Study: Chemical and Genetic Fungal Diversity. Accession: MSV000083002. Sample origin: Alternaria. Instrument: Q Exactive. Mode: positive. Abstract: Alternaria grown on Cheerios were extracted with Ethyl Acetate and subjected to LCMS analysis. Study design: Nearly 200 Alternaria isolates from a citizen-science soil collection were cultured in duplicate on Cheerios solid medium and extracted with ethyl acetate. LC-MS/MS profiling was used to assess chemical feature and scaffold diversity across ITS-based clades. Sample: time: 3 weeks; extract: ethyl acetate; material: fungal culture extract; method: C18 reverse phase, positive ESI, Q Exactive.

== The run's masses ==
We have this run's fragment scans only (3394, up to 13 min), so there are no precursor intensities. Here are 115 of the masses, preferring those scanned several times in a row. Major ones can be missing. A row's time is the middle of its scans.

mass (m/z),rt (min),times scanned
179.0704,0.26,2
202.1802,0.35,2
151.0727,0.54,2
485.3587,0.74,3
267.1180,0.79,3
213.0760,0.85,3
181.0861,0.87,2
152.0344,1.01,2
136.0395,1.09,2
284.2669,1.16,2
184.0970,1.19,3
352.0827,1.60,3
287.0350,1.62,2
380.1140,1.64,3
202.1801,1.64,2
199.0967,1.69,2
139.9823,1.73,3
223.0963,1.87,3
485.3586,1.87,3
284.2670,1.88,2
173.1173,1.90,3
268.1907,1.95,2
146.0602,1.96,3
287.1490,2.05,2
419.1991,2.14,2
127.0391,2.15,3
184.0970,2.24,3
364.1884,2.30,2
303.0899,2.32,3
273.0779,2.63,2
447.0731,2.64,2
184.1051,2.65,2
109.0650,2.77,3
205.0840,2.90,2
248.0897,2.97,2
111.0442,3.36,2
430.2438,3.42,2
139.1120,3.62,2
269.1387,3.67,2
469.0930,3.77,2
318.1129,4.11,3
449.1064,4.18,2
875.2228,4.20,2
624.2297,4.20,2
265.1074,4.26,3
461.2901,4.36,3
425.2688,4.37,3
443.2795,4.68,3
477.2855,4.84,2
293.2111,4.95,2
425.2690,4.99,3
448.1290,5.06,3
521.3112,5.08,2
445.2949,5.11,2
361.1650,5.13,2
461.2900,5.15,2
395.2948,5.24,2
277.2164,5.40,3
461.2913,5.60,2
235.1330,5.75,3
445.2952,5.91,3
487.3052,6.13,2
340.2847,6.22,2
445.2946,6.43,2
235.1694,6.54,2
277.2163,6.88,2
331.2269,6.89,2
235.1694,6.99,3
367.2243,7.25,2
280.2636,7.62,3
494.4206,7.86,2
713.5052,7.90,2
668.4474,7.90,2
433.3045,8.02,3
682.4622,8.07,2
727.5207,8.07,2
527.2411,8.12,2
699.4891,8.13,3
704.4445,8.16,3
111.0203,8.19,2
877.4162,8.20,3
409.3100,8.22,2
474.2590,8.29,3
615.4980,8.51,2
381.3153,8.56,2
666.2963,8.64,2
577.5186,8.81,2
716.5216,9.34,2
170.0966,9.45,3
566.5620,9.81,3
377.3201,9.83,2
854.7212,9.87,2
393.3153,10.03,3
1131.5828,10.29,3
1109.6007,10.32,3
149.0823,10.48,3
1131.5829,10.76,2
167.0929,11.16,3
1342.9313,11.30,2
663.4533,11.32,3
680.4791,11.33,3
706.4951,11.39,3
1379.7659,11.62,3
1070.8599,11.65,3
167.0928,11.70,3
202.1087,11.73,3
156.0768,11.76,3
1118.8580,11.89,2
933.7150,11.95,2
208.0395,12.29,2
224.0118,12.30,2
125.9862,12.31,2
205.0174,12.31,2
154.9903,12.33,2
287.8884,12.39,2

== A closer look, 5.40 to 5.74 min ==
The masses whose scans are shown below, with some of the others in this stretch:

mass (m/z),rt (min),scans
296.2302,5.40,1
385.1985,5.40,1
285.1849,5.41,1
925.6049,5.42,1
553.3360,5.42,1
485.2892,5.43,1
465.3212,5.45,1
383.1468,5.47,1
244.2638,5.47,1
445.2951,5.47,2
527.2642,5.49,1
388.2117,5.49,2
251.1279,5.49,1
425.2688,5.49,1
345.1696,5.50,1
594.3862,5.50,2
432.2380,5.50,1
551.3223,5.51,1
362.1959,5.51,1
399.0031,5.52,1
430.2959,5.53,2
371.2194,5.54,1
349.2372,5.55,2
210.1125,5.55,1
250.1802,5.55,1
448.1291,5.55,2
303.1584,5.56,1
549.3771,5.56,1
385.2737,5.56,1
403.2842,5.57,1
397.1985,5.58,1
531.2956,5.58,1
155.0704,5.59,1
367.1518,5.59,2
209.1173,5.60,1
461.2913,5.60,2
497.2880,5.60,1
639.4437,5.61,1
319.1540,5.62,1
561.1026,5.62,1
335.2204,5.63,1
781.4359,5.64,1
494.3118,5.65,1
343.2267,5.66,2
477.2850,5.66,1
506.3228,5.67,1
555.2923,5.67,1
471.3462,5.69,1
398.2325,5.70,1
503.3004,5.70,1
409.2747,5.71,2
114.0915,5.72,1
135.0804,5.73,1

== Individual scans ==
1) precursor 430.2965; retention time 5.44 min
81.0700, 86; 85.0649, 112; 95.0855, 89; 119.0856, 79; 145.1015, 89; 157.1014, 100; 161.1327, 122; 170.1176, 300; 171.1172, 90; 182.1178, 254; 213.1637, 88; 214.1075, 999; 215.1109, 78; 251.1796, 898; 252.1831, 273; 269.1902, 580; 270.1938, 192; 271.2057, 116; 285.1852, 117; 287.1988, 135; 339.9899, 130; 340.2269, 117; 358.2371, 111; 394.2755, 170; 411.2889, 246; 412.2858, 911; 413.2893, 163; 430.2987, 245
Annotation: [M+H]+ of C26H39NO4; best candidate, uncertain: CCC(C)c1c(O)c(C(=O)C2C3C(C)CC(C)CC3C=CC2C2(C)OC2C)c(O)n1C. (p = 0.53).
Peak assignments:
- m/z 81.0700 C6H9+
- m/z 85.0649 C5H9O+
- m/z 95.0855 C7H11+
- m/z 119.0856 C9H11+
- m/z 145.1015 C11H13+
- m/z 157.1014 C12H13+
- m/z 161.1327 C12H17+
- m/z 170.1176 C9H16NO2+
- m/z 171.1172 C13H15+
- m/z 182.1178 C10H16NO2+
- m/z 213.1637 C16H21+
- m/z 214.1075 C10H16NO4+
- m/z 251.1796 C19H23+
- m/z 269.1902 C19H25O+
- m/z 271.2057 C19H27O+
- m/z 285.1852 C19H25O2+
- m/z 340.2269 C22H30NO2+ loss of C4H10O2
- m/z 358.2371 C22H32NO3+ loss of C4H8O
- m/z 394.2755 C26H36NO2+ loss of 2 H2O
- m/z 412.2858 C26H38NO3+ loss of H2O
- m/z 430.2987 precursor
Ranked candidates for C26H39NO4 [M+H]+:
- 0.53 CCC(C)c1c(O)c(C(=O)C2C3C(C)CC(C)CC3C=CC2C2(C)OC2C)c(O)n1C
- 0.06 C=C(C(C)O)C1C=CC2CC(C)CC(C)C2C1C(O)=C1C(=O)C(C(C)CC)N(C)C1=O
- 0.05 CC1=CC2CC(C)CC(C)C2C(C(=O)C2=C(O)C(C(C)C)N(C)C2=O)C1C1(C)OC1C
- 0.03 CC(C)CC1C(=O)C(=C(O)C2C3C(C)CC(C)CC3C=CC2C2(C)OC2C)C(=O)N1C
- 0.33 none of these

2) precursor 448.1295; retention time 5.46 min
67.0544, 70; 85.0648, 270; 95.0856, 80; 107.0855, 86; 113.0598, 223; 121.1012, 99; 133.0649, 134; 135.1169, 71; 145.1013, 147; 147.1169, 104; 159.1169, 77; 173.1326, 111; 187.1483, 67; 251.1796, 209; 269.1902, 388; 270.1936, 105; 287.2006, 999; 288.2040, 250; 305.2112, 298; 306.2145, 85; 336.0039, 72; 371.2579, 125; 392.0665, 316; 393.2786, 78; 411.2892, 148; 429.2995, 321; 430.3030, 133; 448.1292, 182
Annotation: Losses from the precursor: C4H8 to 392.0665. Fragments with one fitting formula: 173.1326 C13H17+, 159.1169 C12H15+, 147.1169 C11H15+, 145.1013 C11H13+, 135.1169 C10H15+, 121.1012 C9H13+, 113.0598 C6H9O2+, 107.0855 C8H11+, 95.0856 C7H11+, 85.0648 C5H9O+, 67.0544 C5H7+.

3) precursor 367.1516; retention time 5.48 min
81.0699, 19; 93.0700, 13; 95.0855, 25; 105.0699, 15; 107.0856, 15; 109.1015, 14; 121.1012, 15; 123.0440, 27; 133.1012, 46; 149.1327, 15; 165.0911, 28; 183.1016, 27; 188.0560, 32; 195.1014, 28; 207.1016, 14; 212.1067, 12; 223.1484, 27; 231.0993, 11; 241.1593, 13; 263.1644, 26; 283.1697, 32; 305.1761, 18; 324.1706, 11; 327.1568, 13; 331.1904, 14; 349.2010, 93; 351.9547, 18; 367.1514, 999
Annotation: The ion is C20H24NaO5+. This ion alone may not settle the call. (p = 0.98).
Peak assignments:
- m/z 81.0699 C6H9+
- m/z 93.0700 C7H9+
- m/z 95.0855 C7H11+
- m/z 105.0699 C8H9+
- m/z 107.0856 C8H11+
- m/z 109.1015 C8H13+
- m/z 121.1012 C9H13+
- m/z 123.0440 C7H7O2+
- m/z 133.1012 C10H13+
- m/z 149.1327 C11H17+
- m/z 165.0911 C10H13O2+
- m/z 183.1016 C10H15O3+
- m/z 195.1014 C11H15O3+
- m/z 207.1016 C12H15O3+
- m/z 223.1484 C17H19+
- m/z 231.0993 C12H16NaO3+
- m/z 241.1593 C17H21O+
- m/z 263.1644 C16H23O3+
- m/z 283.1697 C19H23O2+ loss of CHNaO3
- m/z 367.1514 precursor

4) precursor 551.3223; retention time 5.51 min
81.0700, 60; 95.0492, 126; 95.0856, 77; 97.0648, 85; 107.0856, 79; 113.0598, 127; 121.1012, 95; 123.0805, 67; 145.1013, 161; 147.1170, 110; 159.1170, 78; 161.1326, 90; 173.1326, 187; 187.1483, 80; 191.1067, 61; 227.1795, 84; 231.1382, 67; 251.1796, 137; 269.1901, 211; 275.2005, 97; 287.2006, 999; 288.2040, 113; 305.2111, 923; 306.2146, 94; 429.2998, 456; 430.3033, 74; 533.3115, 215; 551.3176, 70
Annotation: Tentative composition C30H47O9+. (p = 0.58).
Peak assignments:
- m/z 81.0700 C6H9+
- m/z 95.0492 C6H7O+
- m/z 95.0856 C7H11+
- m/z 97.0648 C6H9O+
- m/z 107.0856 C8H11+
- m/z 113.0598 C6H9O2+
- m/z 121.1012 C9H13+
- m/z 123.0805 C8H11O+
- m/z 145.1013 C11H13+
- m/z 147.1170 C11H15+
- m/z 159.1170 C12H15+
- m/z 161.1326 C12H17+
- m/z 173.1326 C13H17+
- m/z 187.1483 C14H19+
- m/z 191.1067 C12H15O2+
- m/z 227.1795 C17H23+
- m/z 231.1382 C15H19O2+
- m/z 251.1796 C19H23+
- m/z 269.1901 C19H25O+
- m/z 275.2005 C18H27O2+
- m/z 287.2006 C19H27O2+
- m/z 305.2111 C19H29O3+
- m/z 429.2998 C27H41O4+
- m/z 533.3115 C30H45O8+ loss of H2O
- m/z 551.3176 precursor

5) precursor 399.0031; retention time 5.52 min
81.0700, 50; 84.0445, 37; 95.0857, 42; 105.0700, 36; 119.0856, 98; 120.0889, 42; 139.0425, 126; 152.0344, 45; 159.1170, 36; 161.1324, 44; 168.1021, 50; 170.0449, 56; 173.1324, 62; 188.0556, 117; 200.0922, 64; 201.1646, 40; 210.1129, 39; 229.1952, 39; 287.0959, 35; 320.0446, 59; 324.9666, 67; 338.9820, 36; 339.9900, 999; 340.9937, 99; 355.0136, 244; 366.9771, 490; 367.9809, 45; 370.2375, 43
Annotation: Ion C17H13Cl2O7+, likely [M+H]+ of C17H12Cl2O7; structure open. This scan alone may not settle the call. (p = 0.89).
Peak assignments:
- m/z 81.0700 C6H9+
- m/z 119.0856 C9H11+
- m/z 324.9666 C14H7Cl2O5+ loss of C3H6O2
- m/z 339.9900 C15H10Cl2O5+•
- m/z 355.0136 C16H13Cl2O5+ loss of CO2
- m/z 366.9771 C16H9Cl2O6+ loss of CH4O
Ranked candidates for C17H12Cl2O7 [M+H]+:
- 0.24 Geodin, COC(=O)C1=CC(=O)C=C(OC)C12Oc1c(Cl)c(C)c(Cl)c(O)c1C2=O
- 0.04 COC(=O)C1=CC(=O)C=C(C)C12Oc1c(Cl)c(OC)c(Cl)c(O)c1C2=O (in silico)
- 0.72 none of these

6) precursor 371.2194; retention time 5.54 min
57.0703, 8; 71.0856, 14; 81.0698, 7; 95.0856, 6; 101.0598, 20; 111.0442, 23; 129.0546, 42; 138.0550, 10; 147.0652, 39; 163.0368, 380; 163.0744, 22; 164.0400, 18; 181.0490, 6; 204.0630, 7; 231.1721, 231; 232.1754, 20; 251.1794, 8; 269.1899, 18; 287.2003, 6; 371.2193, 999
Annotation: Ion C21H32NaO4+, likely [M+Na]+ of C21H32O4; structure open. (p = 0.88).
Peak assignments:
- m/z 101.0598 C5H9O2+
- m/z 111.0442 C6H7O2+
- m/z 129.0546 C6H9O3+
- m/z 147.0652 C6H11O4+
- m/z 163.0368 C7H8NaO3+
- m/z 231.1721 C14H24NaO+
- m/z 269.1899 C19H25O+
- m/z 371.2193 precursor
Ranked candidates for C21H32O4 [M+Na]+:
- 0.06 ACTG toxin B, CC(C)=CCC=C(C)C1CCC(C)(O)C1CC1=C(O)CCC(O)C1=O
- 0.06 CC(C)=CCCC(C)C1(O)CCC2(C)OC3=C(CC21)C(=O)C(O)CC3
- 0.04 Tricycloalternarene I, CC(C)=CCCC(C)(O)C1CCC2(C)OC3=C(CC12)C(=O)C(O)CC3
- 0.84 none of these

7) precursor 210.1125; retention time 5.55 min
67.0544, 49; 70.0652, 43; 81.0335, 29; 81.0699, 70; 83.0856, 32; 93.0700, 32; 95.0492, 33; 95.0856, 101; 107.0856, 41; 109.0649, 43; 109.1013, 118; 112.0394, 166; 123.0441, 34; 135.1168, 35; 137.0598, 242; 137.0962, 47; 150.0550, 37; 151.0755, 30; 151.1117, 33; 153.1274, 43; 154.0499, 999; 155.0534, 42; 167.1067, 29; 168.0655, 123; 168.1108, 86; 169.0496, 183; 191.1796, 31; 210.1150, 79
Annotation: Ion C11H16NO3+, likely [M+H]+ of C11H15NO3; structure open. (p = 0.79).
Peak assignments:
- m/z 67.0544 C5H7+
- m/z 70.0652 C4H8N+
- m/z 81.0699 C6H9+
- m/z 95.0856 C7H11+
- m/z 107.0856 C8H11+
- m/z 109.0649 C7H9O+
- m/z 109.1013 C8H13+
- m/z 112.0394 C5H6NO2+ loss of C6H10O
- m/z 137.0598 C8H9O2+ loss of C3H7NO
- m/z 137.0962 C9H13O+ loss of C2H3NO2
- m/z 154.0499 C7H8NO3+ loss of C4H8
- m/z 168.0655 C8H10NO3+ loss of C3H6
- m/z 210.1150 precursor

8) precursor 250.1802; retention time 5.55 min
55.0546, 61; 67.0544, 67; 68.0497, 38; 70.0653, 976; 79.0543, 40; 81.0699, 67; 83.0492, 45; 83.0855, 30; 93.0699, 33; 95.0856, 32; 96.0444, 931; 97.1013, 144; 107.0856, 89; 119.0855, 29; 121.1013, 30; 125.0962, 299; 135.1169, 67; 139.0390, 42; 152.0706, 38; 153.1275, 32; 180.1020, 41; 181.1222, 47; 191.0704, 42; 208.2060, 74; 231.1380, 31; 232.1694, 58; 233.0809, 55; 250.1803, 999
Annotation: [M+H]+ of C15H23NO2; best candidate, uncertain: 1-(2,3-dihydro-1H-pyrrol-1-yl)-2-methyldec-8-ene-1,3-dione, CC=CCCCCC(=O)C(C)C(=O)N1C=CCC1. (p = 0.50). Likely class: Organooxygen compounds.
Peak assignments:
- m/z 55.0546 C4H7+
- m/z 67.0544 C5H7+
- m/z 70.0653 C4H8N+
- m/z 79.0543 C6H7+
- m/z 81.0699 C6H9+
- m/z 83.0492 C5H7O+
- m/z 96.0444 C5H6NO+
- m/z 97.1013 C7H13+
- m/z 107.0856 C8H11+
- m/z 125.0962 C8H13O+
- m/z 135.1169 C10H15+
- m/z 180.1020 C10H14NO2+ loss of C5H10
- m/z 181.1222 C11H17O2+ loss of C4H7N
- m/z 232.1694 C15H22NO+ loss of H2O
- m/z 250.1803 precursor
Ranked candidates for C15H23NO2 [M+H]+:
- 0.50 1-(2,3-dihydro-1H-pyrrol-1-yl)-2-methyldec-8-ene-1,3-dione, CC=CCCCCC(=O)C(C)C(=O)N1C=CCC1
- 0.50 none of these

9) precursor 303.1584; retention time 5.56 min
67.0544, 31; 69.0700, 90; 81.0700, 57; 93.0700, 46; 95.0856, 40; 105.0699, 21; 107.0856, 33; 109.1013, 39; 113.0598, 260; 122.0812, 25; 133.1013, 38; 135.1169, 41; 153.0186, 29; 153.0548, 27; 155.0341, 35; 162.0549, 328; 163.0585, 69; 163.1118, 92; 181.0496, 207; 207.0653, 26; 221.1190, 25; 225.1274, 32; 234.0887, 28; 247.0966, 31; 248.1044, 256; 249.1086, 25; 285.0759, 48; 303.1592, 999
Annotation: Ion C18H23O4+, likely [M+H]+ of C18H22O4; structure open. (p = 0.83).
Peak assignments:
- m/z 67.0544 C5H7+
- m/z 69.0700 C5H9+
- m/z 81.0700 C6H9+
- m/z 93.0700 C7H9+
- m/z 95.0856 C7H11+
- m/z 105.0699 C8H9+
- m/z 107.0856 C8H11+
- m/z 109.1013 C8H13+
- m/z 113.0598 C6H9O2+
- m/z 133.1013 C10H13+
- m/z 135.1169 C10H15+
- m/z 153.0186 C7H5O4+
- m/z 153.0548 C8H9O3+
- m/z 155.0341 C7H7O4+
- m/z 163.1118 C11H15O+
- m/z 181.0496 C9H9O4+
- m/z 207.0653 C11H11O4+ loss of C7H12
- m/z 225.1274 C16H17O+ loss of C2H6O3
- m/z 247.0966 C14H15O4+ loss of C4H8
- m/z 248.1044 C14H16O4+•
- m/z 303.1592 precursor
Ranked candidates for C18H22O4 [M+H]+:
- 0.15 Solanapyrone A, COc1cc(C2C(C)C=CC3CCCCC32)oc(=O)c1C=O
- 0.10 prosolanapyrone III, CC=CC=CCCCCC=Cc1cc(OC)c(C=O)c(=O)o1
- 0.04 C=C1CCC(=C(C)C)CC1CC1=C(O)C(=O)C(OC)=CC1=O
- 0.71 none of these

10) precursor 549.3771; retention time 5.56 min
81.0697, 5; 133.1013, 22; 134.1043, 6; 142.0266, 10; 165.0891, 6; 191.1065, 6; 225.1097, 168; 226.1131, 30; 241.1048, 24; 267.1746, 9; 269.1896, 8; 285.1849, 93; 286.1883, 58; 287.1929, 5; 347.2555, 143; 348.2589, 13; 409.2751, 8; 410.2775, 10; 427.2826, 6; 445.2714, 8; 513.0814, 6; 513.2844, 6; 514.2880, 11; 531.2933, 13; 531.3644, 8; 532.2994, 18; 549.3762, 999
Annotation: Tentative composition C30H54NaO7+. (p = 0.51).
Peak assignments:
- m/z 133.1013 C10H13+
- m/z 225.1097 C10H18NaO4+
- m/z 241.1048 C10H18NaO5+
- m/z 267.1746 C19H23O+
- m/z 269.1896 C19H25O+
- m/z 285.1849 C19H25O2+
- m/z 347.2555 C20H36NaO3+
- m/z 531.3644 C30H52NaO6+ loss of H2O
- m/z 549.3762 precursor

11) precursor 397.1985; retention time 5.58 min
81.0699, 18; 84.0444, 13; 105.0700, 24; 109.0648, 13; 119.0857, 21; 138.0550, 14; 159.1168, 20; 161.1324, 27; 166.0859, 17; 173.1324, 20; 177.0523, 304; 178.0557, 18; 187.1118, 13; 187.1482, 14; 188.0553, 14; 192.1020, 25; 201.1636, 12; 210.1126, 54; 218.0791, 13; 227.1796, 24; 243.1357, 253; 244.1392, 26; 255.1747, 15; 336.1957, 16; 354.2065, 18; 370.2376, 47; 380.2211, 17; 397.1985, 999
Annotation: Ion C22H30NaO5+, likely [M+Na]+ of C22H30O5; structure open. (p = 0.88).
Peak assignments:
- m/z 81.0699 C6H9+
- m/z 105.0700 C8H9+
- m/z 109.0648 C7H9O+
- m/z 119.0857 C9H11+
- m/z 159.1168 C12H15+
- m/z 161.1324 C12H17+
- m/z 173.1324 C13H17+
- m/z 177.0523 C8H10NaO3+
- m/z 187.1118 C13H15O+
- m/z 187.1482 C14H19+
- m/z 201.1636 C15H21+
- m/z 227.1796 C17H23+
- m/z 243.1357 C14H20NaO2+
- m/z 255.1747 C18H23O+
- m/z 397.1985 precursor

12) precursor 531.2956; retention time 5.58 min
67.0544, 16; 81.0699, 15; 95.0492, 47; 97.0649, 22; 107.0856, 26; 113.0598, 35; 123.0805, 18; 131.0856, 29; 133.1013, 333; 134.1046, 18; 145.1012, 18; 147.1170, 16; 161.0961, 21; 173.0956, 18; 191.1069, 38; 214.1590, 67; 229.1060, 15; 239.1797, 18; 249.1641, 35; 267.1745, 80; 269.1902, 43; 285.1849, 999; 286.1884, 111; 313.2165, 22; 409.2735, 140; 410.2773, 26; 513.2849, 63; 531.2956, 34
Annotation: Tentative composition C30H43O8+. This scan alone may not settle the call. (p = 0.76).
Peak assignments:
- m/z 95.0492 C6H7O+
- m/z 133.1013 C10H13+
- m/z 267.1745 C19H23O+
- m/z 269.1902 C19H25O+
- m/z 285.1849 C19H25O2+
- m/z 409.2735 C27H37O3+
- m/z 513.2849 C30H41O7+ loss of H2O
- m/z 531.2956 precursor

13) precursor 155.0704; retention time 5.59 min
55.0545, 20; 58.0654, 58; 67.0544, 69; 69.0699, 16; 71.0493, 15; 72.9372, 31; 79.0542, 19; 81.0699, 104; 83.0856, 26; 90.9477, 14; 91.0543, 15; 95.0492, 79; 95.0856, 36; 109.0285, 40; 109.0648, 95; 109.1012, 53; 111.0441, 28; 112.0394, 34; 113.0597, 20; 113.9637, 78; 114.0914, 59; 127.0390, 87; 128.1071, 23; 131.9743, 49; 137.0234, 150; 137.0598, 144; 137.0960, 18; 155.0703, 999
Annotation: Ion C8H11O3+, likely [M+H]+ of C8H10O3; structure open. (p = 0.74).
Peak assignments:
- m/z 55.0545 C4H7+
- m/z 67.0544 C5H7+ loss of C3H4O3
- m/z 69.0699 C5H9+ loss of C3H2O3
- m/z 71.0493 C4H7O+ loss of C4H4O2
- m/z 79.0542 C6H7+ loss of C2H4O3
- m/z 81.0699 C6H9+ loss of C2H2O3
- m/z 83.0856 C6H11+ loss of C2O3
- m/z 91.0543 C7H7+ loss of CH2O2 + H2O
- m/z 95.0492 C6H7O+ loss of C2H4O2
- m/z 109.0285 C6H5O2+ loss of C2H6O
- m/z 109.0648 C7H9O+ loss of CH2O2
- m/z 111.0441 C6H7O2+ loss of C2H4O
- m/z 113.0597 C6H9O2+ loss of C2H2O
- m/z 127.0390 C6H7O3+ loss of C2H4
- m/z 137.0598 C8H9O2+ loss of H2O
- m/z 155.0703 precursor

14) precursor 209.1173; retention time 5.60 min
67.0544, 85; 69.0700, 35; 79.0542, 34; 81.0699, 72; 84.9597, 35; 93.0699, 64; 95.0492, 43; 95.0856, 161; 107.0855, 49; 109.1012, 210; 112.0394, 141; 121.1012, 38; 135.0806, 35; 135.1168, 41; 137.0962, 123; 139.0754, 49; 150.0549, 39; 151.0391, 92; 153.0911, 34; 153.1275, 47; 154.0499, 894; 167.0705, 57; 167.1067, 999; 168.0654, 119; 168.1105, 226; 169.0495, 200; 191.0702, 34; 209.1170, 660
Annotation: The ion is C12H17O3+.

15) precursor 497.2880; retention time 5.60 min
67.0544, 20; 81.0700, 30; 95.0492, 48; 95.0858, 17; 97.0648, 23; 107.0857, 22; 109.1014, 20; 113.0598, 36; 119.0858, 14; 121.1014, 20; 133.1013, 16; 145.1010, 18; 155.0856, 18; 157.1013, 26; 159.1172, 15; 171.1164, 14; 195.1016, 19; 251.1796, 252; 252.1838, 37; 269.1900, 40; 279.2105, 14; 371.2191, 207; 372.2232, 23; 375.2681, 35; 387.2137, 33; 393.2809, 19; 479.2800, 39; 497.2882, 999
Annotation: Tentative composition C28H42NaO6+. This scan alone may not settle the call. (p = 0.79).
Peak assignments:
- m/z 67.0544 C5H7+
- m/z 81.0700 C6H9+
- m/z 95.0492 C6H7O+
- m/z 95.0858 C7H11+
- m/z 97.0648 C6H9O+
- m/z 107.0857 C8H11+
- m/z 109.1014 C8H13+
- m/z 113.0598 C6H9O2+
- m/z 119.0858 C9H11+
- m/z 121.1014 C9H13+
- m/z 133.1013 C10H13+
- m/z 145.1010 C11H13+
- m/z 155.0856 C12H11+
- m/z 157.1013 C12H13+
- m/z 159.1172 C12H15+
- m/z 171.1164 C13H15+
- m/z 195.1016 C11H15O3+
- m/z 251.1796 C19H23+
- m/z 269.1900 C19H25O+
- m/z 279.2105 C21H27+
- m/z 371.2191 C21H32NaO4+
- m/z 375.2681 C27H35O+
- m/z 387.2137 C21H32NaO5+
- m/z 497.2882 precursor

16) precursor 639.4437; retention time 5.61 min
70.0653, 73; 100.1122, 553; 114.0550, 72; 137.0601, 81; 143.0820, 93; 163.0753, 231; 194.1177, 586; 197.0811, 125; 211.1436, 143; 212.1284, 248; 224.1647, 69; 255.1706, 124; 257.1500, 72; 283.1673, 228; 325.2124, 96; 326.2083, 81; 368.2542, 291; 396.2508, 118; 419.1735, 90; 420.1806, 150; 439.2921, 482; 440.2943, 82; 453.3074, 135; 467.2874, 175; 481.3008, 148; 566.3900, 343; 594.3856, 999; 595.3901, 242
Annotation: Tentative composition C32H59N6O7+. This ion alone may not settle the call. (p = 0.55).
Peak assignments:
- m/z 70.0653 C4H8N+
- m/z 100.1122 C6H14N+
- m/z 114.0550 C5H8NO2+
- m/z 137.0601 C8H9O2+
- m/z 143.0820 C6H11N2O2+
- m/z 163.0753 C10H11O2+
- m/z 194.1177 C11H16NO2+
- m/z 197.0811 C10H13O4+
- m/z 211.1436 C11H19N2O2+
- m/z 212.1284 C11H18NO3+
- m/z 224.1647 C13H22NO2+
- m/z 255.1706 C13H23N2O3+
- m/z 257.1500 C12H21N2O4+
- m/z 283.1673 C15H19N6+
- m/z 325.2124 C17H29N2O4+
- m/z 326.2083 C16H28N3O4+
- m/z 368.2542 C19H34N3O4+
- m/z 439.2921 C22H39N4O5+
- m/z 453.3074 C23H41N4O5+
- m/z 467.2874 C23H39N4O6+
- m/z 481.3008 C24H41N4O6+
- m/z 566.3900 C29H52N5O6+ loss of C3H7NO
- m/z 594.3856 C30H52N5O7+ loss of C2H7N

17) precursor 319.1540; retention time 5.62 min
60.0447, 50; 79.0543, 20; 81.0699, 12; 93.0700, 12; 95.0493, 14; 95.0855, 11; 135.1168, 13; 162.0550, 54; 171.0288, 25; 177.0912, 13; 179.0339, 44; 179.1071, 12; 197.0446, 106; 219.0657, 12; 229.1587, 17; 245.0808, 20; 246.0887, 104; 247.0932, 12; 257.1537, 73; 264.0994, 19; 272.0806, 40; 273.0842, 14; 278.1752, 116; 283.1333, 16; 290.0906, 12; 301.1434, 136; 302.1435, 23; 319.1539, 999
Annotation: Ion C18H23O5+, likely [M+H]+ of C18H22O5; structure open. (p = 0.90).
Peak assignments:
- m/z 79.0543 C6H7+
- m/z 81.0699 C6H9+
- m/z 93.0700 C7H9+
- m/z 95.0493 C6H7O+
- m/z 95.0855 C7H11+
- m/z 135.1168 C10H15+
- m/z 171.0288 C7H7O5+
- m/z 177.0912 C11H13O2+
- m/z 179.0339 C9H7O4+
- m/z 179.1071 C11H15O2+
- m/z 197.0446 C9H9O5+
- m/z 219.0657 C12H11O4+
- m/z 229.1587 C16H21O+ loss of C2H2O4
- m/z 245.0808 C14H13O4+ loss of C4H10O
- m/z 246.0887 C14H14O4+•
- m/z 257.1537 C17H21O2+ loss of CH2O3
- m/z 264.0994 C14H16O5+•
- m/z 283.1333 C18H19O3+ loss of 2 H2O
- m/z 301.1434 C18H21O4+ loss of H2O
- m/z 319.1539 precursor

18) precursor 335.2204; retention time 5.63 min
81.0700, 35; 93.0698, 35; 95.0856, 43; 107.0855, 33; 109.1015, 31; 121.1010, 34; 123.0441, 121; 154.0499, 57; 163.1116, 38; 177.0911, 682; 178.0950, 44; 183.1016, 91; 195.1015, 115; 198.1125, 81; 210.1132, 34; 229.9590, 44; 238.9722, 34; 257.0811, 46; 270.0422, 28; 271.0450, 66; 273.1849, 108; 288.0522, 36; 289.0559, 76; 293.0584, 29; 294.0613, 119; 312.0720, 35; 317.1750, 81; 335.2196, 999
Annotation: Ion C18H32NaO4+, likely [M+Na]+ of C18H32O4; structure open. This scan alone may not settle the call. (p = 0.85).
Peak assignments:
- m/z 81.0700 C6H9+
- m/z 93.0698 C7H9+
- m/z 95.0856 C7H11+
- m/z 107.0855 C8H11+
- m/z 109.1015 C8H13+
- m/z 121.1010 C9H13+
- m/z 123.0441 C7H7O2+
- m/z 163.1116 C11H15O+
- m/z 177.0911 C11H13O2+
- m/z 183.1016 C10H15O3+
- m/z 195.1015 C11H15O3+
- m/z 335.2196 precursor

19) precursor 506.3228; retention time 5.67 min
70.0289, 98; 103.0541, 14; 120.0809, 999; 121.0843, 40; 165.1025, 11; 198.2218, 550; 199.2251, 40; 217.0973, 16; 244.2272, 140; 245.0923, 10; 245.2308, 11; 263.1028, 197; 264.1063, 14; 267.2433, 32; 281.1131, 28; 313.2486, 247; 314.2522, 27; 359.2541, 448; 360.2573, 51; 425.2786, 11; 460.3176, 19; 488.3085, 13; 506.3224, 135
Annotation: Ion C27H44N3O6+, likely [M+H]+ of C27H43N3O6; structure open. (p = 0.99).
Peak assignments:
- m/z 70.0289 C3H4NO+
- m/z 120.0809 C8H10N+
- m/z 198.2218 C13H28N+
- m/z 244.2272 C14H30NO2+
- m/z 263.1028 C13H15N2O4+
- m/z 313.2486 C17H33N2O3+
- m/z 359.2541 C18H35N2O5+
- m/z 506.3224 precursor

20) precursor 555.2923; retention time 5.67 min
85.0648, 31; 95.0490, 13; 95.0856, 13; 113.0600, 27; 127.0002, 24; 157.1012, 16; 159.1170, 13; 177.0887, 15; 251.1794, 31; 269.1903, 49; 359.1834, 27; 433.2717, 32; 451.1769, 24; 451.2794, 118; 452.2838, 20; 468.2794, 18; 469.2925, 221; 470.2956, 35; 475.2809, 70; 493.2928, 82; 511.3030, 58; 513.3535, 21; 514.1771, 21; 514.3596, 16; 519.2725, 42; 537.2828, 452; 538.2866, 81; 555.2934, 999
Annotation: Ion C30H44NaO8+, likely [M+Na]+ of C30H44O8; structure open. (p = 0.98).
Peak assignments:
- m/z 85.0648 C5H9O+
- m/z 113.0600 C6H9O2+
- m/z 127.0002 C3H4NaO4+
- m/z 251.1794 C19H23+
- m/z 269.1903 C19H25O+
- m/z 359.1834 C19H28NaO5+
- m/z 433.2717 C27H38NaO3+
- m/z 469.2925 C27H42NaO5+ loss of C3H2O3
- m/z 475.2809 C29H40NaO4+ loss of CH4O4
- m/z 493.2928 C29H42NaO5+ loss of CH2O3
- m/z 511.3030 C29H44NaO6+ loss of CO2
- m/z 537.2828 C30H42NaO7+ loss of H2O
- m/z 555.2934 precursor

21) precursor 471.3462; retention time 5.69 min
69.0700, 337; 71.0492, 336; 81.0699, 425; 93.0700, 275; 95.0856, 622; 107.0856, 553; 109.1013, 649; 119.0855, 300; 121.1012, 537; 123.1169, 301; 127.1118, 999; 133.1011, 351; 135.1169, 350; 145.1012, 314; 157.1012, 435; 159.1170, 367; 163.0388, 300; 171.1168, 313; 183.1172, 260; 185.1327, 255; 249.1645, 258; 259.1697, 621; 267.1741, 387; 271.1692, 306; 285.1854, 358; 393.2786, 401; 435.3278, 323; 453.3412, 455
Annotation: The ion is C30H47O4+. (p = 1.00).
Peak assignments:
- m/z 69.0700 C5H9+
- m/z 71.0492 C4H7O+
- m/z 81.0699 C6H9+
- m/z 93.0700 C7H9+
- m/z 95.0856 C7H11+
- m/z 107.0856 C8H11+
- m/z 109.1013 C8H13+
- m/z 119.0855 C9H11+
- m/z 121.1012 C9H13+
- m/z 123.1169 C9H15+
- m/z 127.1118 C8H15O+
- m/z 133.1011 C10H13+
- m/z 135.1169 C10H15+
- m/z 145.1012 C11H13+
- m/z 157.1012 C12H13+
- m/z 159.1170 C12H15+
- m/z 163.0388 C9H7O3+
- m/z 171.1168 C13H15+
- m/z 183.1172 C14H15+
- m/z 185.1327 C14H17+
- m/z 249.1645 C19H21+
- m/z 259.1697 C17H23O2+
- m/z 267.1741 C19H23O+
- m/z 271.1692 C18H23O2+
- m/z 285.1854 C19H25O2+
- m/z 393.2786 C27H37O2+

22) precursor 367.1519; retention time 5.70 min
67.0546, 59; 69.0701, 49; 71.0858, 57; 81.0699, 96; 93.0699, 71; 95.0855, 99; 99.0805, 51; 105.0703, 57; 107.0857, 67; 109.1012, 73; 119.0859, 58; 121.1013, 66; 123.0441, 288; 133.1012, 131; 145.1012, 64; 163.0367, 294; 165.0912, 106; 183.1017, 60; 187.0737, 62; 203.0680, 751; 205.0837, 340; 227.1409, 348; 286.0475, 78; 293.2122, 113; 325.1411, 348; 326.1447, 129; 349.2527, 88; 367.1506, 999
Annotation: Ion C20H24NaO5+, likely [M+Na]+ of C20H24O5; structure open. (p = 0.81).
Peak assignments:
- m/z 67.0546 C5H7+
- m/z 69.0701 C5H9+
- m/z 71.0858 C5H11+
- m/z 81.0699 C6H9+
- m/z 93.0699 C7H9+
- m/z 95.0855 C7H11+
- m/z 99.0805 C6H11O+
- m/z 105.0703 C8H9+
- m/z 107.0857 C8H11+
- m/z 109.1012 C8H13+
- m/z 119.0859 C9H11+
- m/z 121.1013 C9H13+
- m/z 123.0441 C7H7O2+
- m/z 133.1012 C10H13+
- m/z 145.1012 C11H13+
- m/z 163.0367 C7H8NaO3+
- m/z 165.0912 C10H13O2+
- m/z 183.1017 C10H15O3+
- m/z 187.0737 C10H12NaO2+
- m/z 203.0680 C10H12NaO3+
- m/z 205.0837 C10H14NaO3+
- m/z 227.1409 C14H20NaO+
- m/z 325.1411 C18H22NaO4+ loss of C2H2O
- m/z 367.1506 precursor

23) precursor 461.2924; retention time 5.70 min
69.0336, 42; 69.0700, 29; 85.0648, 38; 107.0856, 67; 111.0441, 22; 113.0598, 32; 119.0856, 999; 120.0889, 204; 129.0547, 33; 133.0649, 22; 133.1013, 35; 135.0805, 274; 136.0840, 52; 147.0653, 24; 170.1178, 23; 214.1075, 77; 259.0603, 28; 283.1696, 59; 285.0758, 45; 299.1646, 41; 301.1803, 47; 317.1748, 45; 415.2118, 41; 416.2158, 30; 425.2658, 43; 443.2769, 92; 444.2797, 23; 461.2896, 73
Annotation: Fragments with one fitting formula: 135.0805 C9H11O+, 119.0856 C9H11+, 107.0856 C8H11+.

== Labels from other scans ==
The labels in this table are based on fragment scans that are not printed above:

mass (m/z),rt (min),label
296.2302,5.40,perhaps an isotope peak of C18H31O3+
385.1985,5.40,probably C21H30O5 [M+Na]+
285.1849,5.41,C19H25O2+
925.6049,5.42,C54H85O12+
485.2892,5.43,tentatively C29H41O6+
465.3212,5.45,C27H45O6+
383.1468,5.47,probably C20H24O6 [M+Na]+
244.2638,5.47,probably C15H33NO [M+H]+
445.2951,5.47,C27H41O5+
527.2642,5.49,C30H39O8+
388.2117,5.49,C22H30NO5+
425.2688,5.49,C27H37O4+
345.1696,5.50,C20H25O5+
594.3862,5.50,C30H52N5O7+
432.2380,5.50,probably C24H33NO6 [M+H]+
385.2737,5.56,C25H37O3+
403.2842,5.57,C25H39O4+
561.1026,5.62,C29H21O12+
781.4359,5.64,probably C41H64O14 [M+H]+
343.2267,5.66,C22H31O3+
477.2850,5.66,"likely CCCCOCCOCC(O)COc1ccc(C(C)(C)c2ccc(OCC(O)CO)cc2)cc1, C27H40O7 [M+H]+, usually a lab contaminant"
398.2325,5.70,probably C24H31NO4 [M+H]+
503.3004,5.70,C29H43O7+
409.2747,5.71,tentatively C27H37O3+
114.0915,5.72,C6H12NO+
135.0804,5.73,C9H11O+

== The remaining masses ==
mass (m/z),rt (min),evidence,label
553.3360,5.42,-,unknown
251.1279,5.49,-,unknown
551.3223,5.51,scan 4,tentatively C30H47O9+
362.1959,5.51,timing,probably [M+NH4]+ of the molecule that gives 367.1518 (C20H24O5)
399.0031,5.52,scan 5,probably C17H12Cl2O7 [M+H]+
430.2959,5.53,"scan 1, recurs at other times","tentatively CCC(C)c1c(O)c(C(=O)C2C3C(C)CC(C)CC3C=CC2C2(C)OC2C)c(O)n1C, C26H39NO4 [M+H]+ (perhaps background, or a peak's tail)"
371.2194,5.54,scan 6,probably C21H32O4 [M+Na]+
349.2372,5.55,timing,probably [M+H]+ of the molecule that gives 371.2194 (C21H32O4)
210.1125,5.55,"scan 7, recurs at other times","probably C11H15NO3 [M+H]+ (perhaps background, or a peak's tail)"
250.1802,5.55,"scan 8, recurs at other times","tentatively 1-(2,3-dihydro-1H-pyrrol-1-yl)-2-methyldec-8-ene-1,3-dione, C15H23NO2 [M+H]+ (perhaps background, or a peak's tail)"
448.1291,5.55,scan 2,unknown
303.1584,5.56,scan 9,probably C18H22O4 [M+H]+
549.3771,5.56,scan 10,tentatively C30H54NaO7+
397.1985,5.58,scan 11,probably C22H30O5 [M+Na]+
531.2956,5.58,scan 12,tentatively C30H43O8+
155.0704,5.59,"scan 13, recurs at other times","probably C8H10O3 [M+H]+ (perhaps background, or a peak's tail)"
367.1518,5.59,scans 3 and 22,probably C20H24O5 [M+Na]+
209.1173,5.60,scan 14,probably C12H17O3+
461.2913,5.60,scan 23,unknown
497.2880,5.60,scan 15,tentatively C28H42NaO6+
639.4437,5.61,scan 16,tentatively C32H59N6O7+
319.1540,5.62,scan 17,probably C18H22O5 [M+H]+
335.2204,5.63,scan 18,probably C18H32O4 [M+Na]+
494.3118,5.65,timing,"probably [M+NH4]+ of the molecule that gives 477.2850 (C27H40O7), usually a lab contaminant"
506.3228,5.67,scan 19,probably C27H43N3O6 [M+H]+
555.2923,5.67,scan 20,probably C30H44O8 [M+Na]+
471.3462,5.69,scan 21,C30H47O4+

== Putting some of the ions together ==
- At 5.54 min, 2 masses probably come from one molecule, C21H32O4: 371.2194 [M+Na]+ and 349.2372 [M+H]+.
- At 5.59 min, 2 masses probably come from one molecule, C20H24O5: 367.1518 [M+Na]+ and 362.1959 [M+NH4]+.
- At 5.66 min, 2 masses probably come from one molecule, likely CCCCOCCOCC(O)COc1ccc(C(C)(C)c2ccc(OCC(O)CO)cc2)cc1 (C27H40O7), usually a lab contaminant: 477.2850 [M+H]+ and 494.3118 [M+NH4]+.